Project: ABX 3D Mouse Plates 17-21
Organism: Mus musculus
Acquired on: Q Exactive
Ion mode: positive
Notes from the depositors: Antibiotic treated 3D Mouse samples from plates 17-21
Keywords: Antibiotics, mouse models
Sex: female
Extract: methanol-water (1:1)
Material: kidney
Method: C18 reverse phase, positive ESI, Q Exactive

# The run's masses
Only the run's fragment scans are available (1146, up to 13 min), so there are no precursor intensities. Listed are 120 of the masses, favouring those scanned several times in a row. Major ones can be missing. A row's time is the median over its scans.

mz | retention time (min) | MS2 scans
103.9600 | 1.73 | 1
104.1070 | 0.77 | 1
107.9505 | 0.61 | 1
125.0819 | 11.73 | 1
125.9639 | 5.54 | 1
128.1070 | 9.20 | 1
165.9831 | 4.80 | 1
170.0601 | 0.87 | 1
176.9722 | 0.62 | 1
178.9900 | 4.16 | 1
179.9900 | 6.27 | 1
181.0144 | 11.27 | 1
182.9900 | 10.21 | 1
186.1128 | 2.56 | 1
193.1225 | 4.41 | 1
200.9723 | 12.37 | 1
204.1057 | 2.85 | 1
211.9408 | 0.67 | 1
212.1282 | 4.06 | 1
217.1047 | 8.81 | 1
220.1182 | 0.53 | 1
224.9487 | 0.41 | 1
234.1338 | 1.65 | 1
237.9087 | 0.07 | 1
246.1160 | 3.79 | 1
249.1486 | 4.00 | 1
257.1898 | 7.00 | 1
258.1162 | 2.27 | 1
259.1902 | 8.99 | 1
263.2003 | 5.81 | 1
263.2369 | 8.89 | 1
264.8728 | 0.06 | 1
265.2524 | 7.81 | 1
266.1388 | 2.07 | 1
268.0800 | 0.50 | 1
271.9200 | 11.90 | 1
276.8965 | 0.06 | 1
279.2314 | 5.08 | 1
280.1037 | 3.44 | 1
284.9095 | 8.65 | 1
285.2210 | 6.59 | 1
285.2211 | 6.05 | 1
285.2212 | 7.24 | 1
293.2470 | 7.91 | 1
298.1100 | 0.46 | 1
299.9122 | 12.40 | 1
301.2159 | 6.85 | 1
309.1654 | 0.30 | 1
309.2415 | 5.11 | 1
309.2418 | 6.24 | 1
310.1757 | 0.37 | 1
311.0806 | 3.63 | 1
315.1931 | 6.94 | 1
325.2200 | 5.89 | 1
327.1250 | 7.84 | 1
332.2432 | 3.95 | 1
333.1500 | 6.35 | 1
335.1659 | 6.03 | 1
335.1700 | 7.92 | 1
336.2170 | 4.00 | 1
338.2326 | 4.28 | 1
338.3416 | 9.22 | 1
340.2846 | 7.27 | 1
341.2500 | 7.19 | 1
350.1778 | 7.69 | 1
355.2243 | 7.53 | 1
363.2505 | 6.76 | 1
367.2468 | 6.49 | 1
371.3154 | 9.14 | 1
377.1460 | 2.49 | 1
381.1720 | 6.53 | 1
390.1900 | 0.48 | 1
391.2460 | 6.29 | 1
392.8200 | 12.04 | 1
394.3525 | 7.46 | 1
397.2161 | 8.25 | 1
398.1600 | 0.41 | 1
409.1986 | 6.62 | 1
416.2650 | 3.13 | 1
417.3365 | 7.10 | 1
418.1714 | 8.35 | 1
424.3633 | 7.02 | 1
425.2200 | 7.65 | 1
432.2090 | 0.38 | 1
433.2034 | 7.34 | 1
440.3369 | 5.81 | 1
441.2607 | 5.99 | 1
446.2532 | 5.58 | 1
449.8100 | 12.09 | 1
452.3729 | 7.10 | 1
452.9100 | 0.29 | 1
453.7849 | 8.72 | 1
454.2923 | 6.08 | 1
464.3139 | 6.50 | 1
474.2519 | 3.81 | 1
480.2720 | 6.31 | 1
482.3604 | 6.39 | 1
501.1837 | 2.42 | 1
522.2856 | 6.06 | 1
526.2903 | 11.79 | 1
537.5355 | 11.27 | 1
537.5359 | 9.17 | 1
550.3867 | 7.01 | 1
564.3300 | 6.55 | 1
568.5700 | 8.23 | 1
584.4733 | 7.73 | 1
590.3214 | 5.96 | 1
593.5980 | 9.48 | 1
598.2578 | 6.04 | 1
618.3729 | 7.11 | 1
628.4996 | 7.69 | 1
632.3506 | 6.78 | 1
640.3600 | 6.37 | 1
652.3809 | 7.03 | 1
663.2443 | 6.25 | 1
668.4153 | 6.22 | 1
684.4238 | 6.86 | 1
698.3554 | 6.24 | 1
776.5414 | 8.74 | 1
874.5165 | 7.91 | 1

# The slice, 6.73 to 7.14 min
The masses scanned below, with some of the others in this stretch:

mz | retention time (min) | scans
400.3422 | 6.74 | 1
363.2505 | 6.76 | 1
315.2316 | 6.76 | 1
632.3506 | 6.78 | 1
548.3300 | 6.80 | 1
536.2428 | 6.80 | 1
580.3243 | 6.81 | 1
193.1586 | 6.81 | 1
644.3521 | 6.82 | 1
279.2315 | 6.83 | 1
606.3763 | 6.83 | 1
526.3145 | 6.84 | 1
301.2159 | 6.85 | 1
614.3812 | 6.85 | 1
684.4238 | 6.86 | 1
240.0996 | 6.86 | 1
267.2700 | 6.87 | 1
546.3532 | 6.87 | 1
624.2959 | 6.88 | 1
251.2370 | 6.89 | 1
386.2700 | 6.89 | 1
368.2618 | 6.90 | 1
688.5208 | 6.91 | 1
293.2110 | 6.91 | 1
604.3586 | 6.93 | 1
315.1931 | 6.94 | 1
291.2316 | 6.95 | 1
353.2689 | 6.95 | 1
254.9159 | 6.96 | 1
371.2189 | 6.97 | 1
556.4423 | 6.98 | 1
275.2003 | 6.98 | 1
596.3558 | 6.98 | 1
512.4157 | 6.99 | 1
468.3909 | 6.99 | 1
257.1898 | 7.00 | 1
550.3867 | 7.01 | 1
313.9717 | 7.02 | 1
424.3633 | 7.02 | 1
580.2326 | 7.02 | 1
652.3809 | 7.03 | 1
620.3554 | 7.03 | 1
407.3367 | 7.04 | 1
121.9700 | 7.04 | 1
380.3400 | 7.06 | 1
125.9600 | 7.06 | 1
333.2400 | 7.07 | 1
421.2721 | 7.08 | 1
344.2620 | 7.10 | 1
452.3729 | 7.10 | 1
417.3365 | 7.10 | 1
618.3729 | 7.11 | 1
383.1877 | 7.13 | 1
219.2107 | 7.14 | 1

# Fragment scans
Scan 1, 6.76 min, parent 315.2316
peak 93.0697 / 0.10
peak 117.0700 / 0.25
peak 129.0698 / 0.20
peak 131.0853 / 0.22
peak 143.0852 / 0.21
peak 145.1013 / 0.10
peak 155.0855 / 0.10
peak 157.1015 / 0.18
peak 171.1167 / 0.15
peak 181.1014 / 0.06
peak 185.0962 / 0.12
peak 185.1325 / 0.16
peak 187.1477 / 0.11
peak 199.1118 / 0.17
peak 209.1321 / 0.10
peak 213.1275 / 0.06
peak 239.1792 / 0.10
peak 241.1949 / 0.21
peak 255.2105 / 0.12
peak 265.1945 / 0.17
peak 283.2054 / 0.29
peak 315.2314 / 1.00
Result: Composition C21H31O2+; not identified further.
Fragment ions: 315.2314 C21H31O2+ (precursor); 283.2054 C20H27O+ (loss of CH4O); 265.1945 C20H25+; 255.2105 C19H27+ (loss of C2H4O2); 241.1949 C18H25+ (loss of C3H6O2); 239.1792 C18H23+ (loss of C3H8O2); 213.1275 C15H17O+; 199.1118 C14H15O+; 187.1477 C14H19+; 185.1325 C14H17+; 185.0962 C13H13O+; 171.1167 C13H15+; 157.1015 C12H13+; 155.0855 C12H11+; 145.1013 C11H13+; 143.0852 C11H11+; 131.0853 C10H11+; 129.0698 C10H9+; 117.0700 C9H9+; 93.0697 C7H9+

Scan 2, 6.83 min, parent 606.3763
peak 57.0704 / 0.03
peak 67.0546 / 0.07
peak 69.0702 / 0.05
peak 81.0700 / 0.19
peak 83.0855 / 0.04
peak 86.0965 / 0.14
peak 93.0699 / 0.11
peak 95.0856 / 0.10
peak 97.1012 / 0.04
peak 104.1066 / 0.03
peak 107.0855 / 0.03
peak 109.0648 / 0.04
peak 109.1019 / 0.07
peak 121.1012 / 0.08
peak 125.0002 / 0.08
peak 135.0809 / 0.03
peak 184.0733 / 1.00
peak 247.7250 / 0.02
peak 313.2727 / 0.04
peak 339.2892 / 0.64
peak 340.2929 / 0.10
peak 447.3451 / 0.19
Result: Likely formula C30H56NO9P ([M+H]+, ion C30H57NO9P+). Likely class: Glycerophospholipids.
Fragment ions: 447.3451 C28H47O4+; 339.2892 C21H39O3+; 184.0733 C5H15NO4P+; 125.0002 C2H6O4P+; 121.1012 C9H13+; 109.1019 C8H13+; 109.0648 C7H9O+; 97.1012 C7H13+; 95.0856 C7H11+; 93.0699 C7H9+; 86.0965 C5H12N+; 83.0855 C6H11+; 81.0700 C6H9+; 69.0702 C5H9+; 67.0546 C5H7+

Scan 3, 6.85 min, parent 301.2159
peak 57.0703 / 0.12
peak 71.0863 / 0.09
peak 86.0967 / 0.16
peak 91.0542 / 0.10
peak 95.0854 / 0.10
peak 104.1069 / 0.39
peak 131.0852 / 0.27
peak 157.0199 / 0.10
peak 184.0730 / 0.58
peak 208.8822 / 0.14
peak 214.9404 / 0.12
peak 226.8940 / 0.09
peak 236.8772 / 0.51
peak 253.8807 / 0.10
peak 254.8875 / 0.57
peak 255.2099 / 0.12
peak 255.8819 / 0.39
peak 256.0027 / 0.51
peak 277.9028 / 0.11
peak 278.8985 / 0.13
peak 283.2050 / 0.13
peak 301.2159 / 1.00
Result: Mass differences fit H2O to 283.2050, CH2O2 to 255.2099. Low-mass fragments fit 131.0852 C10H11+, 95.0854 C7H11+, 91.0542 C7H7+, 86.0967 C5H12N+, 71.0863 C5H11+, 57.0703 C4H9+.

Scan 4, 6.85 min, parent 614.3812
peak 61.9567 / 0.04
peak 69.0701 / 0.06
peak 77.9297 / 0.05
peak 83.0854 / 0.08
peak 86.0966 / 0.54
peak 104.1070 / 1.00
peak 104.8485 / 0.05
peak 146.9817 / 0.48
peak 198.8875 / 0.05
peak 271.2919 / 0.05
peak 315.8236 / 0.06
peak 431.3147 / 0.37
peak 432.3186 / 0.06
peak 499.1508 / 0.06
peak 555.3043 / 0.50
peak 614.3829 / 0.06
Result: Lipid PC 22:1 (C30H58NO8P, [M+Na]+); chains and positions are not fixed.
Fragment ions: 614.3829 C30H58NNaO8P+ (precursor); 555.3043 C27H49NaO8P+ (loss of C3H9N); 146.9817 C2H5NaO4P+; 104.1070 C5H14NO+; 86.0966 C5H12N+; 83.0854 C6H11+; 69.0701 C5H9+

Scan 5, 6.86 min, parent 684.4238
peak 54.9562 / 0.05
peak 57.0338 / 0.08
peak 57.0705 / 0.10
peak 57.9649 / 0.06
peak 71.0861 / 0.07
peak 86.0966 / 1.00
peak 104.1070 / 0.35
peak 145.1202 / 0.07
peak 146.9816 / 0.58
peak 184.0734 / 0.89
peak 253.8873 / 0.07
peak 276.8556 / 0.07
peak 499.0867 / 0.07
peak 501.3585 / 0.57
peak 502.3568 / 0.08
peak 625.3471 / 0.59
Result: Low-mass fragments fit 104.1070 C5H14NO+, 86.0966 C5H12N+, 71.0861 C5H11+, 57.0705 C4H9+, 57.0338 C3H5O+.

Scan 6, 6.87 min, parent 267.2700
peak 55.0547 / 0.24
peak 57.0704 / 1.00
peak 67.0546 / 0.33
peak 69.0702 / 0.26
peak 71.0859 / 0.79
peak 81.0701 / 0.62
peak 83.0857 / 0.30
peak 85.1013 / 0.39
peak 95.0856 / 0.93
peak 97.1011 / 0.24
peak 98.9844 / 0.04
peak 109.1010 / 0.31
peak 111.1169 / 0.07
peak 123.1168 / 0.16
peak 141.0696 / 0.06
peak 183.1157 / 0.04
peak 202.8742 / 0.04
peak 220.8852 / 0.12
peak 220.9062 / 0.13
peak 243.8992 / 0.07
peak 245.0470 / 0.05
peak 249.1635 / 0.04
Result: Composition C18H35O+; not identified further. Likely class: Fatty Acyls.
Fragment ions: 123.1168 C9H15+; 111.1169 C8H15+; 109.1010 C8H13+; 97.1011 C7H13+; 95.0856 C7H11+; 85.1013 C6H13+; 83.0857 C6H11+; 81.0701 C6H9+; 71.0859 C5H11+; 69.0702 C5H9+; 67.0546 C5H7+; 57.0704 C4H9+; 55.0547 C4H7+

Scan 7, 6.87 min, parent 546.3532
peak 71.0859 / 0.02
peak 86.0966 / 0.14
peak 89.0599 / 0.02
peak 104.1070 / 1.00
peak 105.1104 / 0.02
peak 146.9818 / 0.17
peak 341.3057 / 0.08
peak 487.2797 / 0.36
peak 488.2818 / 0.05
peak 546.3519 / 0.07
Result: Lipid LPC 18:0 (C26H54NO7P, [M+Na]+), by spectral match. Branching and the place of the chain on the backbone are not determined. Belongs to lysophosphatidylcholine.
Fragment ions: 546.3519 C26H54NNaO7P+ (precursor); 487.2797 C23H45NaO7P+ (loss of C3H9N); 341.3057 C21H41O3+; 146.9818 C2H5NaO4P+; 104.1070 C5H14NO+; 86.0966 C5H12N+; 71.0859 C5H11+

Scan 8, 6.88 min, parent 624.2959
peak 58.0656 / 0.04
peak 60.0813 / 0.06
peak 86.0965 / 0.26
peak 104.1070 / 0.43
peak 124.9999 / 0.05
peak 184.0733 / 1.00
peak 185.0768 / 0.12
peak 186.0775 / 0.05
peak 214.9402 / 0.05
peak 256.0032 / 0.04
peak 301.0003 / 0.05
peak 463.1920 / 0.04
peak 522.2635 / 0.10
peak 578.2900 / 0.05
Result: Low-mass fragments fit 104.1070 C5H14NO+, 86.0965 C5H12N+, 60.0813 C3H10N+.

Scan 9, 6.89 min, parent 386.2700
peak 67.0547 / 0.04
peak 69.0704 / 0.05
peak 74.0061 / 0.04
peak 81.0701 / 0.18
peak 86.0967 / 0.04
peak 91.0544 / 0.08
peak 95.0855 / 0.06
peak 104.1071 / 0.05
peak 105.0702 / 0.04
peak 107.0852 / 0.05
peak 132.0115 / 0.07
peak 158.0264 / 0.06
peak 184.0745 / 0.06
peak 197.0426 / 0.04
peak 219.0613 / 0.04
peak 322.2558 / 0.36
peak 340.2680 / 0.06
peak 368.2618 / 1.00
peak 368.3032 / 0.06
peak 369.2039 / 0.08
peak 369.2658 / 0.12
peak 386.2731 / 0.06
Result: Best ion formula, uncertain: C24H36NO3+. The call may need more than this one scan.

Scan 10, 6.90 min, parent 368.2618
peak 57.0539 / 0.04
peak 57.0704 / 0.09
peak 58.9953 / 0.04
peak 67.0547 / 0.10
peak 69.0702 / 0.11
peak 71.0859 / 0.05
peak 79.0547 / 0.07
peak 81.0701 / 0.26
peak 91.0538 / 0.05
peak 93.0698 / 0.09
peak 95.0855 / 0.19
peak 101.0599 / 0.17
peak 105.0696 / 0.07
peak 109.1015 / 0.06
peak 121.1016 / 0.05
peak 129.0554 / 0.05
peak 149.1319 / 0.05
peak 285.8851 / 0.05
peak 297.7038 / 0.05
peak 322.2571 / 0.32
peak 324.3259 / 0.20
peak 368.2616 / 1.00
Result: Best ion formula, uncertain: C21H38NO2S+.
Fragment ions: 368.2616 C21H38NO2S+ (precursor); 322.2571 C20H36NS+ (loss of CH2O2); 149.1319 C11H17+; 121.1016 C9H13+; 109.1015 C8H13+; 105.0696 C8H9+; 101.0599 C5H9O2+; 95.0855 C7H11+; 93.0698 C7H9+; 91.0538 C7H7+; 81.0701 C6H9+; 79.0547 C6H7+; 71.0859 C5H11+; 69.0702 C5H9+; 67.0547 C5H7+; 58.9953 C2H3S+; 57.0704 C4H9+

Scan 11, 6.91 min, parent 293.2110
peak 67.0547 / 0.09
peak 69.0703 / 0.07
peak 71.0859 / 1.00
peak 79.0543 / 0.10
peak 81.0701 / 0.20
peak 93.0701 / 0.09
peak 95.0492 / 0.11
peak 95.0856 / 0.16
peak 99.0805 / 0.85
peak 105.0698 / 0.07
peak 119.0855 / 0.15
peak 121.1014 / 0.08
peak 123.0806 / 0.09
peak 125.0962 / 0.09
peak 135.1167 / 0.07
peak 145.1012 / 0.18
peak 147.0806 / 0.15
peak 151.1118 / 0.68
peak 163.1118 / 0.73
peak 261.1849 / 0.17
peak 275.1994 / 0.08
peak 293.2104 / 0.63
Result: Composition C18H29O3+; not identified further.
Fragment ions: 293.2104 C18H29O3+ (precursor); 275.1994 C18H27O2+ (loss of H2O); 261.1849 C17H25O2+ (loss of CH4O); 163.1118 C11H15O+; 151.1118 C10H15O+; 147.0806 C10H11O+; 145.1012 C11H13+; 135.1167 C10H15+; 125.0962 C8H13O+; 123.0806 C8H11O+; 121.1014 C9H13+; 119.0855 C9H11+; 105.0698 C8H9+; 99.0805 C6H11O+; 95.0856 C7H11+; 95.0492 C6H7O+; 93.0701 C7H9+; 81.0701 C6H9+; 79.0543 C6H7+; 71.0859 C5H11+; 69.0703 C5H9+; 67.0547 C5H7+

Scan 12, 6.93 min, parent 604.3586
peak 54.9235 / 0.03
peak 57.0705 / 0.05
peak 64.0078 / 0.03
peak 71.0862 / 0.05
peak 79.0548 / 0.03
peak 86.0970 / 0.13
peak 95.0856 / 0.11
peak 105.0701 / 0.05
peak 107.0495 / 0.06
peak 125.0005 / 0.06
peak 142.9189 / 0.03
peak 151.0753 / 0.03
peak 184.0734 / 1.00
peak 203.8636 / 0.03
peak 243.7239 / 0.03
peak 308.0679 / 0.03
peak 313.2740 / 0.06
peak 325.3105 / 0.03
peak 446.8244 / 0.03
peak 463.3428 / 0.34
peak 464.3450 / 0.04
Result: Best ion formula, uncertain: C30H55NO9P+. This scan alone may not settle the call.
Fragment ions: 463.3428 C28H47O5+; 313.2740 C19H37O3+; 184.0734 C5H15NO4P+; 125.0005 C2H6O4P+; 107.0495 C7H7O+; 105.0701 C8H9+; 95.0856 C7H11+; 86.0970 C5H12N+; 71.0862 C5H11+; 57.0705 C4H9+

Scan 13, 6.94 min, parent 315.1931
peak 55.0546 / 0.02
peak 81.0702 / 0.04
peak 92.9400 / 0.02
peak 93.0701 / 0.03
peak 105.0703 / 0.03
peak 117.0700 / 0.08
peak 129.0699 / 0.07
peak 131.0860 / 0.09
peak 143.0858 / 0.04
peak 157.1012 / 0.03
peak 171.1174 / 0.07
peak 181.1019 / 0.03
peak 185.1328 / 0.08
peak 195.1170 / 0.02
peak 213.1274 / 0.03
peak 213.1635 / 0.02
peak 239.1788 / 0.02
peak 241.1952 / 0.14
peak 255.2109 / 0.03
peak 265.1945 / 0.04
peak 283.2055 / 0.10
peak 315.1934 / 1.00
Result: Composition C18H28NaO3+; not identified further. This ion alone may not settle the call.
Fragment ions: 315.1934 C18H28NaO3+ (precursor); 241.1952 C18H25+; 239.1788 C18H23+; 213.1635 C16H21+; 213.1274 C15H17O+; 195.1170 C15H15+; 185.1328 C14H17+; 171.1174 C13H15+; 157.1012 C12H13+; 143.0858 C11H11+; 131.0860 C10H11+; 129.0699 C10H9+; 117.0700 C9H9+; 105.0703 C8H9+; 93.0701 C7H9+; 81.0702 C6H9+; 55.0546 C4H7+

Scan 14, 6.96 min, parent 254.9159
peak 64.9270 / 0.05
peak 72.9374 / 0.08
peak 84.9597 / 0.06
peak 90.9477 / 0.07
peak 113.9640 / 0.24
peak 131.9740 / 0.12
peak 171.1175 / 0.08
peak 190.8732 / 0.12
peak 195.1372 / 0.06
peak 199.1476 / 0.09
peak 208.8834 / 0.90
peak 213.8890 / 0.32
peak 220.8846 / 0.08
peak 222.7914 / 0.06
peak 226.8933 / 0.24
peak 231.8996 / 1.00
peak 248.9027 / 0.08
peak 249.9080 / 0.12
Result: Likely inorganic or metal-containing ion.

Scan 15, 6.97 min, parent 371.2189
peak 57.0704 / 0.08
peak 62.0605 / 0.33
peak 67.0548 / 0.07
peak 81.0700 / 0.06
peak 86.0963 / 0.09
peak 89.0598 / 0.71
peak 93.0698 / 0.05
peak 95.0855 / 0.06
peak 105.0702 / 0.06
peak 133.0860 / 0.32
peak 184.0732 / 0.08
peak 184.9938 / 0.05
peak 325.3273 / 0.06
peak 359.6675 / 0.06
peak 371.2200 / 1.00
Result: Low-mass fragments fit 133.0860 C6H13O3+, 105.0702 C8H9+, 95.0855 C7H11+, 93.0698 C7H9+, 89.0598 C4H9O2+, 86.0963 C5H12N+, 81.0700 C6H9+, 67.0548 C5H7+, 62.0605 C2H8NO+, 57.0704 C4H9+. Candidate ion formulas, none certain: C18H31N2O6+ 0.09.

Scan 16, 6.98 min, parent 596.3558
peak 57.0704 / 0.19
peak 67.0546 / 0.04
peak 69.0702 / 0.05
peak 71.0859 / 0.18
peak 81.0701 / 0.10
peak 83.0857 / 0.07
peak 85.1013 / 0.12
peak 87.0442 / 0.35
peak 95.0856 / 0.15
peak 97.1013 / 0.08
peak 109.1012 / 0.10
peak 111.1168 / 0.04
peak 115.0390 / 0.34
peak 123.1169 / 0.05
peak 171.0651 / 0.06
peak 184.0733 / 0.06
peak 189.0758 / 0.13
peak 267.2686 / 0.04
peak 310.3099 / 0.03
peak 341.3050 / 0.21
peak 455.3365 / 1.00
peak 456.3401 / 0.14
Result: Composition C28H55NO10P+; not identified further. Likely class: Glycerophospholipids.
Fragment ions: 455.3365 C26H47O6+; 341.3050 C21H41O3+; 189.0758 C8H13O5+; 184.0733 C5H15NO4P+; 171.0651 C8H11O4+; 123.1169 C9H15+; 115.0390 C5H7O3+; 109.1012 C8H13+; 97.1013 C7H13+; 95.0856 C7H11+; 87.0442 C4H7O2+; 85.1013 C6H13+; 83.0857 C6H11+; 81.0701 C6H9+; 71.0859 C5H11+; 69.0702 C5H9+; 57.0704 C4H9+

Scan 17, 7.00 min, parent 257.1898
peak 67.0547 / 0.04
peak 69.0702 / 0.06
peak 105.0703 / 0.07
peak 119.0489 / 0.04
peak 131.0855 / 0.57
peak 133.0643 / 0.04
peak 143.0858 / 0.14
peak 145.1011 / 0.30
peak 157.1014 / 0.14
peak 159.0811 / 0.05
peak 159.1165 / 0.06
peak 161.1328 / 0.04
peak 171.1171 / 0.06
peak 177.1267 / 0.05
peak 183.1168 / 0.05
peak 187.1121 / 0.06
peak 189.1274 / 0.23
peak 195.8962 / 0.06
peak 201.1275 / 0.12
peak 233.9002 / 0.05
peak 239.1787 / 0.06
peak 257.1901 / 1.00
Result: Composition C18H25O+; not identified further.
Fragment ions: 257.1901 C18H25O+ (precursor); 239.1787 C18H23+ (loss of H2O); 201.1275 C14H17O+ (loss of C4H8); 189.1274 C13H17O+ (loss of C5H8); 187.1121 C13H15O+ (loss of C5H10); 183.1168 C14H15+ (loss of C4H10O); 177.1267 C12H17O+ (loss of C6H8); 171.1171 C13H15+ (loss of C5H10O); 161.1328 C12H17+ (loss of C6H8O); 159.1165 C12H15+ (loss of C6H10O); 159.0811 C11H11O+ (loss of C7H14); 157.1014 C12H13+; 145.1011 C11H13+; 143.0858 C11H11+; 133.0643 C9H9O+; 131.0855 C10H11+; 119.0489 C8H7O+; 105.0703 C8H9+; 69.0702 C5H9+; 67.0547 C5H7+

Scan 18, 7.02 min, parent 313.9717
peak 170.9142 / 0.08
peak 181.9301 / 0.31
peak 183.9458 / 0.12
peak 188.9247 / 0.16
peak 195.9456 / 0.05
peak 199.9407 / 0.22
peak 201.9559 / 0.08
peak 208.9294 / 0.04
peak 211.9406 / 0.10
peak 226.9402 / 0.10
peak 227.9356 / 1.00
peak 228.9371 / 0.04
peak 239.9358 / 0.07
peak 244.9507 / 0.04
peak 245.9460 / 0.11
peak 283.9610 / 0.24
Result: Likely inorganic or metal-containing ion.

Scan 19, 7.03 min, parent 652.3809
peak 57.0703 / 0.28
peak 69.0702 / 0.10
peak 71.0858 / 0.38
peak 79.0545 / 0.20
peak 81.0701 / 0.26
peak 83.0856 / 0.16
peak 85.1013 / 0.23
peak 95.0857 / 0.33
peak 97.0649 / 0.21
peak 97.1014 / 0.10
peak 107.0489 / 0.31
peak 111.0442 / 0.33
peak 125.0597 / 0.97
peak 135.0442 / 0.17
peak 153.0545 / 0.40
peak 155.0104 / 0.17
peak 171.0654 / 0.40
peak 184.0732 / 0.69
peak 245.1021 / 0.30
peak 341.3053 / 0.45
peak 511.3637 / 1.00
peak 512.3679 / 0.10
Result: Composition C31H59NO11P+; not identified further. Likely class: Glycerophospholipids.
Fragment ions: 511.3637 C29H51O7+; 341.3053 C21H41O3+; 245.1021 C11H17O6+; 184.0732 C5H15NO4P+; 171.0654 C8H11O4+; 155.0104 C3H8O5P+; 153.0545 C8H9O3+; 135.0442 C8H7O2+; 125.0597 C7H9O2+; 111.0442 C6H7O2+; 107.0489 C7H7O+; 97.1014 C7H13+; 97.0649 C6H9O+; 95.0857 C7H11+; 85.1013 C6H13+; 83.0856 C6H11+; 81.0701 C6H9+; 79.0545 C6H7+; 71.0858 C5H11+; 69.0702 C5H9+; 57.0703 C4H9+

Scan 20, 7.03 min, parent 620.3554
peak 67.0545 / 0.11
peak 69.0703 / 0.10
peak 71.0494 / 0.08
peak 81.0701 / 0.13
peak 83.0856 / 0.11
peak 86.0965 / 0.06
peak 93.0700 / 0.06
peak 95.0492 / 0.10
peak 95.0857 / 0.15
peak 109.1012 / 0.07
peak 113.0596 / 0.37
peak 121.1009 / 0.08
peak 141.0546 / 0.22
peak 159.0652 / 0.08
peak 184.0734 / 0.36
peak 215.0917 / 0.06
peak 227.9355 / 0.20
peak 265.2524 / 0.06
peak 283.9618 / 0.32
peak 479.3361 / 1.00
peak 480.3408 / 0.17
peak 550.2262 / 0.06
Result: Mass differences fit C2H8NO4P to 479.3361. Low-mass fragments fit 141.0546 C7H9O3+, 121.1009 C9H13+, 113.0596 C6H9O2+, 109.1012 C8H13+, 95.0857 C7H11+, 95.0492 C6H7O+, 93.0700 C7H9+, 86.0965 C5H12N+, 83.0856 C6H11+, 81.0701 C6H9+, 71.0494 C4H7O+, 69.0703 C5H9+, 67.0545 C5H7+.

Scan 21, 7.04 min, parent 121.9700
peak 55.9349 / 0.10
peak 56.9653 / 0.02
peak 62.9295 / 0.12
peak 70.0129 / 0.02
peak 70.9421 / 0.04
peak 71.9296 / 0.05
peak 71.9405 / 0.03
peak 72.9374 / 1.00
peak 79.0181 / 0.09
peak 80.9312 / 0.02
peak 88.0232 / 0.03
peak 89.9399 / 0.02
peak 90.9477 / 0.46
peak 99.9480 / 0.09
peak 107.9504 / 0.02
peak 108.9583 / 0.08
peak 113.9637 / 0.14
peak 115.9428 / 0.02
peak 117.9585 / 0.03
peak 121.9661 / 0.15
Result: Likely inorganic or metal-containing ion.

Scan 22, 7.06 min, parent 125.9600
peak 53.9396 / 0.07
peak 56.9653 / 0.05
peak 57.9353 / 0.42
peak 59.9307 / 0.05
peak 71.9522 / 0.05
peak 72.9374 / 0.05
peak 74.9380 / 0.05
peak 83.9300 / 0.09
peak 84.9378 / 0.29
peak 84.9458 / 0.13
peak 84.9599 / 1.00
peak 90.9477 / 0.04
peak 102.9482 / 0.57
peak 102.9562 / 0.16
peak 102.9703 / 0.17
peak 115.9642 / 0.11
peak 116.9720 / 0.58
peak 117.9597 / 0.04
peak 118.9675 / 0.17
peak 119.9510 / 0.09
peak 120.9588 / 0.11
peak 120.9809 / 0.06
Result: Likely inorganic or metal-containing ion.

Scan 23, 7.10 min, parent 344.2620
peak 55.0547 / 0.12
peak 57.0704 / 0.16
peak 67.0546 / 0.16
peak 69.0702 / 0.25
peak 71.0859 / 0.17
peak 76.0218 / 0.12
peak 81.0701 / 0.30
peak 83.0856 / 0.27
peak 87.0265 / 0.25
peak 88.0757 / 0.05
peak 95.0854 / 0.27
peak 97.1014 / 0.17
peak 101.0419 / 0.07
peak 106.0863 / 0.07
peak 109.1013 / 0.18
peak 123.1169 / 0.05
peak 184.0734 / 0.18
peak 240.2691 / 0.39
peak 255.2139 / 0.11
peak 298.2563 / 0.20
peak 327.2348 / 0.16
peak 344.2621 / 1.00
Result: Mass differences fit NH3 to 327.2348, CH2O2 to 298.2563. Candidate ion formulas, none certain: C19H38NO2S+ 0.72. Top candidate: [M+H]+ of C19H37NO2S. Assuming C19H38NO2S+: assigned product ions: 327.2348 C19H35O2S+, 298.2563 C18H36NS+, 255.2139 C16H31S+, 240.2691 C16H34N+, 123.1169 C9H15+, 109.1013 C8H13+, 106.0863 C4H12NO2+, 101.0419 C5H9S+, 97.1014 C7H13+, 95.0854 C7H11+, 88.0757 C4H10NO+, 87.0265 C4H7S+, 83.0856 C6H11+, 81.0701 C6H9+, 76.0218 C2H6NS+, 71.0859 C5H11+, 69.0702 C5H9+, 67.0546 C5H7+, 57.0704 C4H9+, 55.0547 C4H7+.

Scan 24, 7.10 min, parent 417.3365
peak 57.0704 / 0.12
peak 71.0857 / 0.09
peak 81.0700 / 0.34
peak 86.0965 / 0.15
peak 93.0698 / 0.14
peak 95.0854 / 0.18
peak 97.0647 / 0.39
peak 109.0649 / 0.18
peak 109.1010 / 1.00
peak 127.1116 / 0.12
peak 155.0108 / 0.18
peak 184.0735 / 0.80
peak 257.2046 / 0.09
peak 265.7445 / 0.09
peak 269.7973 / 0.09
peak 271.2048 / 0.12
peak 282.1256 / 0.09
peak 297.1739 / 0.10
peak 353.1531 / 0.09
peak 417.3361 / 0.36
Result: Low-mass fragments fit 127.1116 C8H15O+, 109.1010 C8H13+, 109.0649 C7H9O+, 97.0647 C6H9O+, 95.0854 C7H11+, 93.0698 C7H9+, 86.0965 C5H12N+, 81.0700 C6H9+, 71.0857 C5H11+, 57.0704 C4H9+.

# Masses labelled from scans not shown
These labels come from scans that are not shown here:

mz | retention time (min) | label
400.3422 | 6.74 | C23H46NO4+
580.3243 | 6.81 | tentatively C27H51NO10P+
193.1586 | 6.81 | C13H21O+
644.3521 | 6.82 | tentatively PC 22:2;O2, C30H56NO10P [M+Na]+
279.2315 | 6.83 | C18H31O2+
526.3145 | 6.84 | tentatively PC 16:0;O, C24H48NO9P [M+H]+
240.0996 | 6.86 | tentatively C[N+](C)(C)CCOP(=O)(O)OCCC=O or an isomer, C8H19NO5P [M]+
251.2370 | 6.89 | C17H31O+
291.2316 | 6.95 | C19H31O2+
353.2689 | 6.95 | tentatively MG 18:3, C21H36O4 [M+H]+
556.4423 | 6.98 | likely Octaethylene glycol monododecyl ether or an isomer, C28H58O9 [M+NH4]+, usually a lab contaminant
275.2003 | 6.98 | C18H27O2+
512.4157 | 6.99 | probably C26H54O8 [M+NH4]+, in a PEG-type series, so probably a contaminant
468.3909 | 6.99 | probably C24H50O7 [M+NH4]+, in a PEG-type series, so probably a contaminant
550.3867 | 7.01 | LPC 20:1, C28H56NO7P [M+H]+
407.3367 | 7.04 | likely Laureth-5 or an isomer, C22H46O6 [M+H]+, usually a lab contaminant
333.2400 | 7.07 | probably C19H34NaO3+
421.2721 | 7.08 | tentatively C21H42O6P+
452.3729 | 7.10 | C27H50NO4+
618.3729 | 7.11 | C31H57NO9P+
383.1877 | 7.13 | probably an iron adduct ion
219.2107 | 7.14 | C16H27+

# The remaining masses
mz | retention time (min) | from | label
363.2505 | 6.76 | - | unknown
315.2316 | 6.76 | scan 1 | C21H31O2+
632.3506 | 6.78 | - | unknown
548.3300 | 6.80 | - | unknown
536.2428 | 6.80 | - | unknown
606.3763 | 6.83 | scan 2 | probably C30H56NO9P [M+H]+
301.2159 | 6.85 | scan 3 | unknown
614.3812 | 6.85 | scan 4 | PC 22:1, C30H58NO8P [M+Na]+
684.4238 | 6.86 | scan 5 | unknown
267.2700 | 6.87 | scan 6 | C18H35O+
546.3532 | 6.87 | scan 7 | putatively LPC 18:0, C26H54NO7P [M+Na]+
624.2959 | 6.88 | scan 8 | unknown
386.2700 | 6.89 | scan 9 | tentatively C24H36NO3+
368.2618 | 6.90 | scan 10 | tentatively C21H38NO2S+
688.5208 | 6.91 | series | likely a PEG-type polymer or detergent, in a series 44.026 Da apart in neutral mass
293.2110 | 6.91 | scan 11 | C18H29O3+
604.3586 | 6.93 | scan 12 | tentatively C30H55NO9P+
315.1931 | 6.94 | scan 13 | probably C18H28NaO3+
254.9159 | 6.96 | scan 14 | probably an inorganic or metal-containing ion
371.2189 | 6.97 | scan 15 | unknown
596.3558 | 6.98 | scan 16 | C28H55NO10P+
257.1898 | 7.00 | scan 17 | C18H25O+
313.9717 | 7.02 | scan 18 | probably an inorganic or metal-containing ion
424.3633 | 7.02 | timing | probably [M+NH4]+ of the molecule that gives 407.3367 (likely Laureth-5 or an isomer), usually a lab contaminant
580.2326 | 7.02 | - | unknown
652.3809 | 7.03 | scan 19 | C31H59NO11P+
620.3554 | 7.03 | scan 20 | unknown
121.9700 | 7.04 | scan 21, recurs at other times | probably an inorganic or metal-containing ion (perhaps background, or a peak's tail)
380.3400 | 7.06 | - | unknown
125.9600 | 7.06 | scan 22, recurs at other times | probably an inorganic or metal-containing ion (perhaps background, or a peak's tail)
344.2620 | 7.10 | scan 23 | unknown
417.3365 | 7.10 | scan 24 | unknown

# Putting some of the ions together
- At 7.04 min, 2 masses probably come from one molecule, likely Laureth-5 or an isomer (C22H46O6), usually a lab contaminant: 407.3367 [M+H]+ and 424.3633 [M+NH4]+.